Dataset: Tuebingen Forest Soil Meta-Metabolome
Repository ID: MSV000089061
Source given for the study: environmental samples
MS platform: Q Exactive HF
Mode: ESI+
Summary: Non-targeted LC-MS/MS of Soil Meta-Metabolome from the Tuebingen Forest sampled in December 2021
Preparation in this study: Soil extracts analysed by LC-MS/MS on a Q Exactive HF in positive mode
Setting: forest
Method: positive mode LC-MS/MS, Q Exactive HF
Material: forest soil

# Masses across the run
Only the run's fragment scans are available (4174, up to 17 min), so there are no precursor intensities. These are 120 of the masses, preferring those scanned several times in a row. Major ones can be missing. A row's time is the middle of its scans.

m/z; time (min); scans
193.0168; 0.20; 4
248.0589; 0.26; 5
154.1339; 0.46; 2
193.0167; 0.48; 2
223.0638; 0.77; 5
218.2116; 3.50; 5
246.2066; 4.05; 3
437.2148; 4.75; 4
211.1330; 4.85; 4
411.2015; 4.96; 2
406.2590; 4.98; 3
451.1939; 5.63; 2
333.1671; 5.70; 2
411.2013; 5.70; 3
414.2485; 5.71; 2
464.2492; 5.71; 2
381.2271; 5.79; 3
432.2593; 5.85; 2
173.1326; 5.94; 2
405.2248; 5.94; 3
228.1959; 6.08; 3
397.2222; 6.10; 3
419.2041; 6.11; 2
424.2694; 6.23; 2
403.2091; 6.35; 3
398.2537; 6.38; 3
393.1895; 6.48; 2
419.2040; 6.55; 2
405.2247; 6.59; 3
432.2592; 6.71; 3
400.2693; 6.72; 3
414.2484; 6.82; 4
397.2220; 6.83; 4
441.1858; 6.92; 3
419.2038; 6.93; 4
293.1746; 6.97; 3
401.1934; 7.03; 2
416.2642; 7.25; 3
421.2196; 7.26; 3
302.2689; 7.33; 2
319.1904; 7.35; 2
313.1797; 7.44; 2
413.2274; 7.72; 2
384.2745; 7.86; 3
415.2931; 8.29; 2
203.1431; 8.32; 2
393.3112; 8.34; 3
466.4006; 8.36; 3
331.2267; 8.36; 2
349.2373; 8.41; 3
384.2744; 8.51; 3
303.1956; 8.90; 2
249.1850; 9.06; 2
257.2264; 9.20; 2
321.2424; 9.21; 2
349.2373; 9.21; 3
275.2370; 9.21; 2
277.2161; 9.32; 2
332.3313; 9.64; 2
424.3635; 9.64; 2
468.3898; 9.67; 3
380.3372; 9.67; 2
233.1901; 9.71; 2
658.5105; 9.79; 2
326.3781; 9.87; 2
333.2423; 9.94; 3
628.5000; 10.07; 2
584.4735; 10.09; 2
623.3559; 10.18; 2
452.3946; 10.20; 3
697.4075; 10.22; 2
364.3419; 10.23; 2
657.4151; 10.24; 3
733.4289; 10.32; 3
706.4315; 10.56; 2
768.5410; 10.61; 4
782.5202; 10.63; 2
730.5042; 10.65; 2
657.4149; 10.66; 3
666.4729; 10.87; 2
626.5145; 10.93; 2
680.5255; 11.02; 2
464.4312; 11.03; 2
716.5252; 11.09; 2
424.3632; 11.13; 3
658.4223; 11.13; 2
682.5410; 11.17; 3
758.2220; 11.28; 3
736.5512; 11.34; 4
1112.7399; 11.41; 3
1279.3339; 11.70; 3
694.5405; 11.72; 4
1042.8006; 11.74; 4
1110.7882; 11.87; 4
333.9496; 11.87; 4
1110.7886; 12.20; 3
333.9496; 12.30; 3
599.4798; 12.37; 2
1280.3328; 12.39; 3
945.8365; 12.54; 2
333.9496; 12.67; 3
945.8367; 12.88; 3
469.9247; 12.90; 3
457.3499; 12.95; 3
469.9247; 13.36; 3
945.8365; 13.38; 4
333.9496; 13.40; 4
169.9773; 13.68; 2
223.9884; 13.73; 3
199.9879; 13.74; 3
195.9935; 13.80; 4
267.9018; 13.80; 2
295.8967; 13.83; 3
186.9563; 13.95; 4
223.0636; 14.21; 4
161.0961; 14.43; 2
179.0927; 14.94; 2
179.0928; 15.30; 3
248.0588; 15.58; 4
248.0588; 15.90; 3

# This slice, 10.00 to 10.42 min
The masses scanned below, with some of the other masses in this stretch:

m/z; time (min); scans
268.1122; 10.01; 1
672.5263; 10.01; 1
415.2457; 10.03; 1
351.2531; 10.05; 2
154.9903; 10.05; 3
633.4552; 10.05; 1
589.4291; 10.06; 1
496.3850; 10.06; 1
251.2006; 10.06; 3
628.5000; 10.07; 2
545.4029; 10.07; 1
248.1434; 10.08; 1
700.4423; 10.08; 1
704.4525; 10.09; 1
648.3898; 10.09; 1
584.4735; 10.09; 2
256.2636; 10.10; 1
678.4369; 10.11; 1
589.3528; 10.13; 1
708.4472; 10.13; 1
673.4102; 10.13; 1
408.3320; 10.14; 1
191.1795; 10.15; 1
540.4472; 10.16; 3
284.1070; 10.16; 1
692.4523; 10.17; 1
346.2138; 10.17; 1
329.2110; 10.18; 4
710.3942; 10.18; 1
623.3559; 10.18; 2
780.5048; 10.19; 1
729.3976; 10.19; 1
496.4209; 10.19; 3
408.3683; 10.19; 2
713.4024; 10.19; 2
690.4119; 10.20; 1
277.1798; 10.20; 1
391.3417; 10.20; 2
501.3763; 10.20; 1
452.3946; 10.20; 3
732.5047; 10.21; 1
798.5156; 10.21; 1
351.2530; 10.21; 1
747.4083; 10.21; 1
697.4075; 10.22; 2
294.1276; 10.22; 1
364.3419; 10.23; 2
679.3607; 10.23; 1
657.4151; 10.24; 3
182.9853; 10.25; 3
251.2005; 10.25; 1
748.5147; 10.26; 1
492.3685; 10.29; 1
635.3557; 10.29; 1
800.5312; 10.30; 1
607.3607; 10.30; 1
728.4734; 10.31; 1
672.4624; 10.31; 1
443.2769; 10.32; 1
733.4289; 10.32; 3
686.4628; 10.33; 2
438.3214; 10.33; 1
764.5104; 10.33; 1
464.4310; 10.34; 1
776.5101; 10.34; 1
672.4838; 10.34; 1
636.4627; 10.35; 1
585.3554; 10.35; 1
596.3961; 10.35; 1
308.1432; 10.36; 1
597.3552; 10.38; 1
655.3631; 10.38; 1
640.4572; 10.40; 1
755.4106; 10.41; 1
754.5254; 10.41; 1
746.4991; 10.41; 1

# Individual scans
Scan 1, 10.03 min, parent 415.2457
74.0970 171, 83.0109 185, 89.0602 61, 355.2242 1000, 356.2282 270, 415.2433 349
Likely formula C23H36O5 ([M+Na]+, ion C23H36NaO5+).
Peak assignments:
- 415.2433 C23H36NaO5+ (precursor)
- 355.2242 C21H32NaO3+ (C2H4O2 lost)
- 83.0109 C2H4NaO2+

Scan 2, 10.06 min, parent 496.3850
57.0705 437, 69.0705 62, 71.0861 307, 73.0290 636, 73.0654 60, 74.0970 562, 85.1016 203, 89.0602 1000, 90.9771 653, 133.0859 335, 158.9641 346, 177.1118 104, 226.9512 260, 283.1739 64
Composition C25H54NO8+; not identified further.
Peak assignments:
- 177.1118 C8H17O4+
- 89.0602 C4H9O2+
- 85.1016 C6H13+
- 73.0654 C4H9O+
- 73.0290 C3H5O2+
- 71.0861 C5H11+
- 69.0705 C5H9+
- 57.0705 C4H9+

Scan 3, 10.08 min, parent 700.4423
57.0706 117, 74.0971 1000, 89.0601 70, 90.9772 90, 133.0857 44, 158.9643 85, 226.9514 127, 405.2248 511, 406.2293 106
Fragments with one fitting formula: 89.0601 C4H9O2+, 74.0971 C4H12N+.

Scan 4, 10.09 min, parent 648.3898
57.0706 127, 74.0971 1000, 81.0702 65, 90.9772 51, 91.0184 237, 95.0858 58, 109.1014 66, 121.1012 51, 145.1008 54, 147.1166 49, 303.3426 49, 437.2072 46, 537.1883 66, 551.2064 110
Fragments with one fitting formula: 109.1014 C8H13+, 95.0858 C7H11+, 81.0702 C6H9+.

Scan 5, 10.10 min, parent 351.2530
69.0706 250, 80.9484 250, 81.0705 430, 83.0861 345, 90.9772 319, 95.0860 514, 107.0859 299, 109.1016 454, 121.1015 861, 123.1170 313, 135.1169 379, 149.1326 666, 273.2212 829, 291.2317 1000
Likely formula C21H34O4 ([M+H]+, ion C21H35O4+). Likely class: Prenol lipids.
Peak assignments:
- 291.2317 C19H31O2+ (C2H4O2 lost)
- 273.2212 C19H29O+ (C2H6O3 lost)
- 149.1326 C11H17+
- 135.1169 C10H15+
- 123.1170 C9H15+
- 109.1016 C8H13+
- 107.0859 C8H11+
- 95.0860 C7H11+
- 83.0861 C6H11+
- 81.0705 C6H9+
- 69.0706 C5H9+

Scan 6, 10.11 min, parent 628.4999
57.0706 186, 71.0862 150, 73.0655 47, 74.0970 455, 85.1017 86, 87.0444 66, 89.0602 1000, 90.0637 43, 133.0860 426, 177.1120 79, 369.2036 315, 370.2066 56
Best ion formula, uncertain: C32H70NO10+. Likely class: Organooxygen compounds.
Peak assignments:
- 177.1120 C8H17O4+
- 89.0602 C4H9O2+
- 87.0444 C4H7O2+
- 85.1017 C6H13+
- 73.0655 C4H9O+
- 71.0862 C5H11+
- 57.0706 C4H9+

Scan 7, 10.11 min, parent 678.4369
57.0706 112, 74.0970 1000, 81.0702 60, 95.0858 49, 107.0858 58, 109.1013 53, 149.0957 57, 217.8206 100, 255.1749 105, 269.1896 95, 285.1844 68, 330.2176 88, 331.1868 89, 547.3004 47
Fragments with one fitting formula: 109.1013 C8H13+, 107.0858 C8H11+, 81.0702 C6H9+, 74.0970 C4H12N+.

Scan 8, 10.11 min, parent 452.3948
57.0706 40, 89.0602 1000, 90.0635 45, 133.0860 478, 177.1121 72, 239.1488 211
[M+NH4]+ of C24H50O6; probably CCCCCCCCCCCCCCOCCOCCOCCOCCOCCO or a near isomer. Likely class: Organooxygen compounds.
Peak assignments:
- 239.1488 C10H23O6+
- 57.0706 C4H9+

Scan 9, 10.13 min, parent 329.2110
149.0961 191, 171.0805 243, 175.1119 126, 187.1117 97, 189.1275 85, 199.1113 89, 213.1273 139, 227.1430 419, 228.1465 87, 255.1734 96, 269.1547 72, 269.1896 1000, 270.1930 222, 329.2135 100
Composition C21H29O3+; not identified further.
Peak assignments:
- 329.2135 C21H29O3+ (precursor)
- 269.1896 C19H25O+ (C2H4O2 lost)
- 269.1547 C18H21O2+ (C3H8O lost)
- 227.1430 C16H19O+
- 213.1273 C15H17O+
- 199.1113 C14H15O+
- 189.1275 C13H17O+
- 187.1117 C13H15O+
- 175.1119 C12H15O+
- 171.0805 C12H11O+
- 149.0961 C10H13O+

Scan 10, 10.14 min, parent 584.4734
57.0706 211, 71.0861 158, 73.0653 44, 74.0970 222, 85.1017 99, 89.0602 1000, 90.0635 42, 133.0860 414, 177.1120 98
Composition C30H66NO9+; not identified further. Likely class: Organooxygen compounds.
Peak assignments:
- 177.1120 C8H17O4+
- 89.0602 C4H9O2+
- 85.1017 C6H13+
- 73.0653 C4H9O+
- 71.0861 C5H11+
- 57.0706 C4H9+

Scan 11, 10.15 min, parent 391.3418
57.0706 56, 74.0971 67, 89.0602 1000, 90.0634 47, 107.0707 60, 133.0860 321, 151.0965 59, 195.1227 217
[M+H]+ of C22H46O5; probably 2-[2-[2-(2-tetradecoxyethoxy)ethoxy]ethoxy]ethanol, CCCCCCCCCCCCCCOCCOCCOCCOCCO or a near isomer. Likely class: Organooxygen compounds.
Peak assignments:
- 195.1227 C8H19O5+
- 151.0965 C6H15O4+
- 107.0707 C4H11O3+
- 57.0706 C4H9+

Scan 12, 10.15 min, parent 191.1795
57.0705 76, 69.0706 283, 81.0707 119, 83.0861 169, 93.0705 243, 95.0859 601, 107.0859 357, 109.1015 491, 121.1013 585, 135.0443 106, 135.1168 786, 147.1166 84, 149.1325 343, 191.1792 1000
Composition C14H23+; not identified further.
Peak assignments:
- 191.1792 C14H23+ (precursor)
- 149.1325 C11H17+ (C3H6 lost)
- 147.1166 C11H15+ (C3H8 lost)
- 135.1168 C10H15+ (C4H8 lost)
- 109.1015 C8H13+ (C6H10 lost)
- 107.0859 C8H11+ (C6H12 lost)
- 95.0859 C7H11+ (C7H12 lost)
- 93.0705 C7H9+ (C7H14 lost)
- 83.0861 C6H11+
- 81.0707 C6H9+
- 69.0706 C5H9+
- 57.0705 C4H9+

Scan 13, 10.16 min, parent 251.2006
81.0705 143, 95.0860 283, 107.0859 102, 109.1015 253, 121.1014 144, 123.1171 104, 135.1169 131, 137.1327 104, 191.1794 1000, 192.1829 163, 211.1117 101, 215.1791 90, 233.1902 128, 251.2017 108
Likely formula C16H26O2 ([M+H]+, ion C16H27O2+).
Peak assignments:
- 251.2017 C16H27O2+ (precursor)
- 233.1902 C16H25O+ (H2O lost)
- 215.1791 C16H23+ (2 H2O lost)
- 191.1794 C14H23+ (C2H4O2 lost)
- 137.1327 C10H17+
- 135.1169 C10H15+
- 123.1171 C9H15+
- 109.1015 C8H13+
- 107.0859 C8H11+
- 95.0860 C7H11+
- 81.0705 C6H9+
Possible structures for C16H26O2 [M+H]+ (probability):
- Sclareolide, CC1(C)CCCC2(C)C1CCC1(C)OC(=O)CC12: 0.38
- CC1CCC2C(C)(C)CCCC23CC(=O)OC13C: 0.04
- CC1CC2C(C)(C)CCCC2(C)C2CC(=O)OC12: 0.04
- CC1CCCC2(C)C1CCC(C)C21CCC(=O)O1: 0.03
- not listed: 0.51

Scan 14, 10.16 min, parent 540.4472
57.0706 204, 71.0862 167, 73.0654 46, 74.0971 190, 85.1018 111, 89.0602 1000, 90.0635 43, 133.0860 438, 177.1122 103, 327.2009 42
Tentatively CCCCCCCCCCCCCCOCCOCCOCCOCCOCCOCCOCCO or a related isomer (C28H58O8, [M+NH4]+). Likely class: Organooxygen compounds.
Peak assignments:
- 85.1018 C6H13+
- 73.0654 C4H9O+
- 71.0862 C5H11+
- 57.0706 C4H9+
Possible structures for C28H58O8 [M+NH4]+ (probability):
- CCCCCCCCCCCCCCOCCOCCOCCOCCOCCOCCOCCO: 0.36
- not listed: 0.64

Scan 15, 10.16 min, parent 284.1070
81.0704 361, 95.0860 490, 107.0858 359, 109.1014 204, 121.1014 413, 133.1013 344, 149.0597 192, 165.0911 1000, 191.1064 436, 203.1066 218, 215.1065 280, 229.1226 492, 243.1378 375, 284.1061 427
Fragments with one fitting formula: 109.1014 C8H13+, 107.0858 C8H11+, 95.0860 C7H11+, 81.0704 C6H9+.

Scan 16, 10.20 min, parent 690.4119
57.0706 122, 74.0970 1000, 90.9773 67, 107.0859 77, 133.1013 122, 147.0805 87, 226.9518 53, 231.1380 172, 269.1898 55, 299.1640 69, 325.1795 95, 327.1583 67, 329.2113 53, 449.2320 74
Fragments with one fitting formula: 147.0805 C10H11O+, 107.0859 C8H11+, 74.0970 C4H12N+.

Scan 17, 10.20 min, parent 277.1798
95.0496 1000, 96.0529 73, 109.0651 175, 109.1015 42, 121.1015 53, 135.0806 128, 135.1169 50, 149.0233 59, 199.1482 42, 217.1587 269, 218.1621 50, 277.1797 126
Composition C17H25O3+; not identified further. Likely class: Prenol lipids.
Peak assignments:
- 277.1797 C17H25O3+ (precursor)
- 217.1587 C15H21O+ (C2H4O2 lost)
- 199.1482 C15H19+ (C2H6O3 lost)
- 149.0233 C8H5O3+
- 135.1169 C10H15+
- 135.0806 C9H11O+
- 109.1015 C8H13+
- 109.0651 C7H9O+
- 95.0496 C6H7O+

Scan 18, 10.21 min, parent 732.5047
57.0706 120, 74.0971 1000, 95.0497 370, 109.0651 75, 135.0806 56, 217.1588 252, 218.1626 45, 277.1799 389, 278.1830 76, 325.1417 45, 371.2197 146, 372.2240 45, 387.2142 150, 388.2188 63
Fragments with one fitting formula: 135.0806 C9H11O+, 109.0651 C7H9O+, 95.0497 C6H7O+.

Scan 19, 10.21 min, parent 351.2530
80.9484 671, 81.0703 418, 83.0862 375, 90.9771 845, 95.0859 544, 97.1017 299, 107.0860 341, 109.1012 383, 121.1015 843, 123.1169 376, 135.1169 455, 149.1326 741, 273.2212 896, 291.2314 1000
Likely formula C21H34O4 ([M+H]+, ion C21H35O4+). Likely class: Prenol lipids.
Peak assignments:
- 273.2212 C19H29O+ (C2H6O3 lost)
- 149.1326 C11H17+
- 135.1169 C10H15+
- 123.1169 C9H15+
- 109.1012 C8H13+
- 107.0860 C8H11+
- 97.1017 C7H13+
- 95.0859 C7H11+
- 83.0862 C6H11+
- 81.0703 C6H9+

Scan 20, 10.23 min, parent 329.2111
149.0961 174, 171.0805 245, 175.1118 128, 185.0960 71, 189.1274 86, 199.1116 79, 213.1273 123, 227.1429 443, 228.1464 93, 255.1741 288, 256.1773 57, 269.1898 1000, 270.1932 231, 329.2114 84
Composition C21H29O3+; not identified further.
Peak assignments:
- 329.2114 C21H29O3+ (precursor)
- 269.1898 C19H25O+ (C2H4O2 lost)
- 255.1741 C18H23O+ (C3H6O2 lost)
- 227.1429 C16H19O+
- 213.1273 C15H17O+
- 199.1116 C14H15O+
- 189.1274 C13H17O+
- 185.0960 C13H13O+
- 175.1118 C12H15O+
- 171.0805 C12H11O+
- 149.0961 C10H13O+

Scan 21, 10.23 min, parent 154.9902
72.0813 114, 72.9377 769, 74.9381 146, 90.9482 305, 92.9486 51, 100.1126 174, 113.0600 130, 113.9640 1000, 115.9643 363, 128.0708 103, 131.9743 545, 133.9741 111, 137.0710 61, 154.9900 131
Reads as inorganic or metal-containing ion. This scan alone may not settle the call.

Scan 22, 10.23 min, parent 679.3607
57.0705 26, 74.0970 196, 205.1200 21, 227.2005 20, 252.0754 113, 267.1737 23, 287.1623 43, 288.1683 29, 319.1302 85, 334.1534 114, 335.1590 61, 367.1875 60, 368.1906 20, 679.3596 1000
Fragments with one fitting formula: 74.0970 C4H12N+.

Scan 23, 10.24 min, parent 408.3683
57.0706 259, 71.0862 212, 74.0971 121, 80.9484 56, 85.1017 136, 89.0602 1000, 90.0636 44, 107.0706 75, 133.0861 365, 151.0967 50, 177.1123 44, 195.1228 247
Appears at about the same time as scan 11, and the two masses fit one molecule, C22H46O5, as [M+H]+ there and [M+NH4]+ here. Tentatively 2-[2-[2-(2-tetradecoxyethoxy)ethoxy]ethoxy]ethanol, CCCCCCCCCCCCCCOCCOCCOCCOCCO or a related isomer (C22H46O5, [M+NH4]+). Likely class: Organooxygen compounds.
Peak assignments:
- 195.1228 C8H19O5+
- 151.0967 C6H15O4+
- 107.0706 C4H11O3+
- 85.1017 C6H13+
- 71.0862 C5H11+
- 57.0706 C4H9+

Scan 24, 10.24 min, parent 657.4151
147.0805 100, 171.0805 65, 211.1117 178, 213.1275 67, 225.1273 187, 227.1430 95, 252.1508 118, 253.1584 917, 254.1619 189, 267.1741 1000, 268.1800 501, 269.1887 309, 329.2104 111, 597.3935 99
Likely formula C21H28O3 ([2M+H]+, ion C42H57O6+). This ion alone may not settle the call.
Peak assignments:
- 597.3935 C40H53O4+ (C2H4O2 lost)
- 267.1741 C19H23O+
- 253.1584 C18H21O+
- 252.1508 C18H20O+•
- 227.1430 C16H19O+
- 225.1273 C16H17O+
- 213.1275 C15H17O+
- 211.1117 C15H15O+
- 171.0805 C12H11O+
- 147.0805 C10H11O+

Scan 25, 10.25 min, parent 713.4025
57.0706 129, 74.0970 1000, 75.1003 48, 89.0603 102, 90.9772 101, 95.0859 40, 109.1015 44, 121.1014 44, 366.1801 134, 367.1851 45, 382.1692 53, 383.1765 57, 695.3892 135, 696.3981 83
Fragments with one fitting formula: 89.0603 C4H9O2+, 74.0970 C4H12N+.

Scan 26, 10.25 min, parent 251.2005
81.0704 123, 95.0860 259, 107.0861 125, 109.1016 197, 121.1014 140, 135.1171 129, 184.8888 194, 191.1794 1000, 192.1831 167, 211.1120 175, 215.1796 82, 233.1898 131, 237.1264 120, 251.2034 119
Likely formula C16H26O2 ([M+H]+, ion C16H27O2+).
Peak assignments:
- 251.2034 C16H27O2+ (precursor)
- 233.1898 C16H25O+ (H2O lost)
- 215.1796 C16H23+ (2 H2O lost)
- 191.1794 C14H23+ (C2H4O2 lost)
- 135.1171 C10H15+
- 109.1016 C8H13+
- 107.0861 C8H11+
- 95.0860 C7H11+
- 81.0704 C6H9+
Possible structures for C16H26O2 [M+H]+ (probability):
- Sclareolide, CC1(C)CCCC2(C)C1CCC1(C)OC(=O)CC12: 0.37
- CC1CCC2C(C)(C)CCCC23CC(=O)OC13C: 0.04
- CC1CC2C(C)(C)CCCC2(C)C2CC(=O)OC12: 0.04
- CC1CCCC2(C)C1CCC(C)C21CCC(=O)O1: 0.03
- not listed: 0.52

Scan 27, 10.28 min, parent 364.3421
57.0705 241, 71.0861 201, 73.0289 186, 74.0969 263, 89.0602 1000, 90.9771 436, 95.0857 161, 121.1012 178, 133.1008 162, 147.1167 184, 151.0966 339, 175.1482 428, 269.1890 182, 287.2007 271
Best ion formula, uncertain: C20H46NO4+.
Peak assignments:
- 175.1482 C13H19+
- 151.0966 C6H15O4+
- 147.1167 C11H15+
- 95.0857 C7H11+
- 73.0289 C3H5O2+
- 71.0861 C5H11+
- 57.0705 C4H9+

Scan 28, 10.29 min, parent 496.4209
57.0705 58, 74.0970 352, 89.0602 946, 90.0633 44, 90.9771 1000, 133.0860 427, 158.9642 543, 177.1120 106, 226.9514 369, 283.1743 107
Best ion formula, uncertain: C26H58NO7+.

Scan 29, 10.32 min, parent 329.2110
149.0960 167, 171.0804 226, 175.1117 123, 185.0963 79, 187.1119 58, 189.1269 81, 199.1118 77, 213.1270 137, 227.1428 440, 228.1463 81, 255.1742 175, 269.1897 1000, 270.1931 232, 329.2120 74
Composition C21H29O3+; not identified further.
Peak assignments:
- 329.2120 C21H29O3+ (precursor)
- 269.1897 C19H25O+ (C2H4O2 lost)
- 255.1742 C18H23O+ (C3H6O2 lost)
- 227.1428 C16H19O+
- 213.1270 C15H17O+
- 199.1118 C14H15O+
- 189.1269 C13H17O+
- 187.1119 C13H15O+
- 185.0963 C13H13O+
- 175.1117 C12H15O+
- 171.0804 C12H11O+
- 149.0960 C10H13O+

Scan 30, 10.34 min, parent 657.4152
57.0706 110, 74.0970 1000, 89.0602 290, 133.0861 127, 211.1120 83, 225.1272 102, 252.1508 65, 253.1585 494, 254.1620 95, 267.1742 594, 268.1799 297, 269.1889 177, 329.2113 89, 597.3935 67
Likely formula C42H56O6 ([M+H]+, ion C42H57O6+). This scan alone may not settle the call.
Peak assignments:
- 597.3935 C40H53O4+ (C2H4O2 lost)
- 329.2113 C21H29O3+
- 267.1742 C19H23O+
- 253.1585 C18H21O+
- 225.1272 C16H17O+
- 211.1120 C15H15O+
- 57.0706 C4H9+
Possible structures for C42H56O6 [M+H]+ (probability):
- Hispidanin B, C=C1CCC2C(C)(C)CCCC2(C(=O)O)C1CC1C(C)=CCCC12C(=O)Oc1ccc3c(c12)C(OC(C)=O)CC1C(C)(C)CCCC31C: 0.15
- CC(=O)OC1CC2C(C)(C)CCCC2(C)c2ccc3c(c21)C1(CCC=C(C)C1CC1C2(C)CCC4C(C)(C)CCCC41C(=O)O2)C(=O)O3: 0.04
- not listed: 0.81

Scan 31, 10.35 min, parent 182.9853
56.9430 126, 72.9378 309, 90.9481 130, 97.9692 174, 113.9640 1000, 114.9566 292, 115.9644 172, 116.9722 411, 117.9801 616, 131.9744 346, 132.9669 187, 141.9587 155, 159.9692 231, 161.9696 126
Reads as inorganic or metal-containing ion.

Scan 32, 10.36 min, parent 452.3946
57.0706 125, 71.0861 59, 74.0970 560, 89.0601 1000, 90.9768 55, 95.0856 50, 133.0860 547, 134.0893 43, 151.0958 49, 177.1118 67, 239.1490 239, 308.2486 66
Composition C24H54NO6+; not identified further. Likely class: Organooxygen compounds.
Peak assignments:
- 239.1490 C10H23O6+
- 95.0856 C7H11+
- 71.0861 C5H11+
- 57.0706 C4H9+

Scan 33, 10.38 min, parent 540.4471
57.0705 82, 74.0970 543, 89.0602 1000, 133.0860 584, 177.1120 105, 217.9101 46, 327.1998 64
Composition C28H62NO8+; not identified further. Likely class: Organooxygen compounds.
Peak assignments:
- 57.0705 C4H9+

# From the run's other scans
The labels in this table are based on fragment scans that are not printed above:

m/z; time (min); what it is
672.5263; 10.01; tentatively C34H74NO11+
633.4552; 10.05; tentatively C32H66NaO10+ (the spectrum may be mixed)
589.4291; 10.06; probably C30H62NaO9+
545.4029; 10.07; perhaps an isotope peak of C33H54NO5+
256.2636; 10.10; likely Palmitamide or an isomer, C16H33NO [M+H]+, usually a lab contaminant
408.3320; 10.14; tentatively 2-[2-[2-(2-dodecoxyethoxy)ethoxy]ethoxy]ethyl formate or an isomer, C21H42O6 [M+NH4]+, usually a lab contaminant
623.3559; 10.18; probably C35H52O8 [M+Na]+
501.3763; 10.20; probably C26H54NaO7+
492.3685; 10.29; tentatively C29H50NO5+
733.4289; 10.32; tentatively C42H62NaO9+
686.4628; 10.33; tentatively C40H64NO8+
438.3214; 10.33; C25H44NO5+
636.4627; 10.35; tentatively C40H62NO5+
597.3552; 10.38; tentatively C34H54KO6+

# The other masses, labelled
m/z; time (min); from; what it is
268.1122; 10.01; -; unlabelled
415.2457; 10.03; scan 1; probably C23H36O5 [M+Na]+
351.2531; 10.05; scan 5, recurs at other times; probably C21H34O4 [M+H]+ (perhaps background, or a peak's tail)
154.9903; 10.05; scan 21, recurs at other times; probably an inorganic or metal-containing ion (perhaps background, or a peak's tail)
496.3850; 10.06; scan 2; C25H54NO8+
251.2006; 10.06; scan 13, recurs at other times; probably C16H26O2 [M+H]+ (perhaps background, or a peak's tail)
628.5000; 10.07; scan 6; tentatively C32H70NO10+
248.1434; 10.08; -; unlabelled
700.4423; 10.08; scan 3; unlabelled
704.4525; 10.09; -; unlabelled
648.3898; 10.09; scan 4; unlabelled
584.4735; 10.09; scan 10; C30H66NO9+
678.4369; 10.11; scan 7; unlabelled
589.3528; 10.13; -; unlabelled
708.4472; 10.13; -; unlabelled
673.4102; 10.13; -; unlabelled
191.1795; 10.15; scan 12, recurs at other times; C14H23+ (perhaps background, or a peak's tail)
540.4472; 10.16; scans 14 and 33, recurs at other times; tentatively CCCCCCCCCCCCCCOCCOCCOCCOCCOCCOCCOCCO or an isomer, C28H58O8 [M+NH4]+, usually a lab contaminant (perhaps background, or a peak's tail)
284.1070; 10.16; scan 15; unlabelled
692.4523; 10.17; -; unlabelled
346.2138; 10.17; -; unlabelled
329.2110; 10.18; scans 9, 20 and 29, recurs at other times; C21H29O3+ (perhaps background, or a peak's tail)
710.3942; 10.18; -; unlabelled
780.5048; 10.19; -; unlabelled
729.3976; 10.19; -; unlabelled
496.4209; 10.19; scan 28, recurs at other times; tentatively C26H58NO7+ (perhaps background, or a peak's tail)
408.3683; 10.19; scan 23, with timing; probably [M+NH4]+ of the molecule that gives 391.3417 (C22H46O5), usually a lab contaminant
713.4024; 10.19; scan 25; unlabelled
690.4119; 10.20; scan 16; unlabelled
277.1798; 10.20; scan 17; C17H25O3+
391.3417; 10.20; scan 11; likely 2-[2-[2-(2-tetradecoxyethoxy)ethoxy]ethoxy]ethanol or an isomer, C22H46O5 [M+H]+, usually a lab contaminant
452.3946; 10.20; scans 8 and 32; likely CCCCCCCCCCCCCCOCCOCCOCCOCCOCCO or an isomer, C24H50O6 [M+NH4]+, usually a lab contaminant
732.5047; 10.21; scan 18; unlabelled
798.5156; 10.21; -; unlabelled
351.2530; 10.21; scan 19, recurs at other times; probably C21H34O4 [M+H]+ (perhaps background, or a peak's tail)
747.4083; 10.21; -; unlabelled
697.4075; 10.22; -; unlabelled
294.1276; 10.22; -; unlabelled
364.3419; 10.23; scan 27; tentatively C20H46NO4+
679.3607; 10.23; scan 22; unlabelled
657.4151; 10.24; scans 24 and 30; probably C21H28O3 [2M+H]+
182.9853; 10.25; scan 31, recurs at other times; probably an inorganic or metal-containing ion (perhaps background, or a peak's tail)
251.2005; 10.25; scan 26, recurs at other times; probably C16H26O2 [M+H]+ (perhaps background, or a peak's tail)
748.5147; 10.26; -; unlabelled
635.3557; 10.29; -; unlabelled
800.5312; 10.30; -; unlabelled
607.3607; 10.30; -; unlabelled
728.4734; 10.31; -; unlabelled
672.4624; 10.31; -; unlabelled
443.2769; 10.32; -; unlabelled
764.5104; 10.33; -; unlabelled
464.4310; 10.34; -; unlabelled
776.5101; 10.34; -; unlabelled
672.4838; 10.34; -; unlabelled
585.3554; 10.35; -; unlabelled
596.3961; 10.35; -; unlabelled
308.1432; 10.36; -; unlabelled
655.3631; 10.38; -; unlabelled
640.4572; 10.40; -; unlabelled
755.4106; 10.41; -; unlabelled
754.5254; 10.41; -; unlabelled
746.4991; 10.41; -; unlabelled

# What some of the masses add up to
- At 10.20 min, 2 masses probably come from one molecule, likely 2-[2-[2-(2-tetradecoxyethoxy)ethoxy]ethoxy]ethanol or an isomer (C22H46O5), usually a lab contaminant: 391.3417 [M+H]+ and 408.3683 [M+NH4]+.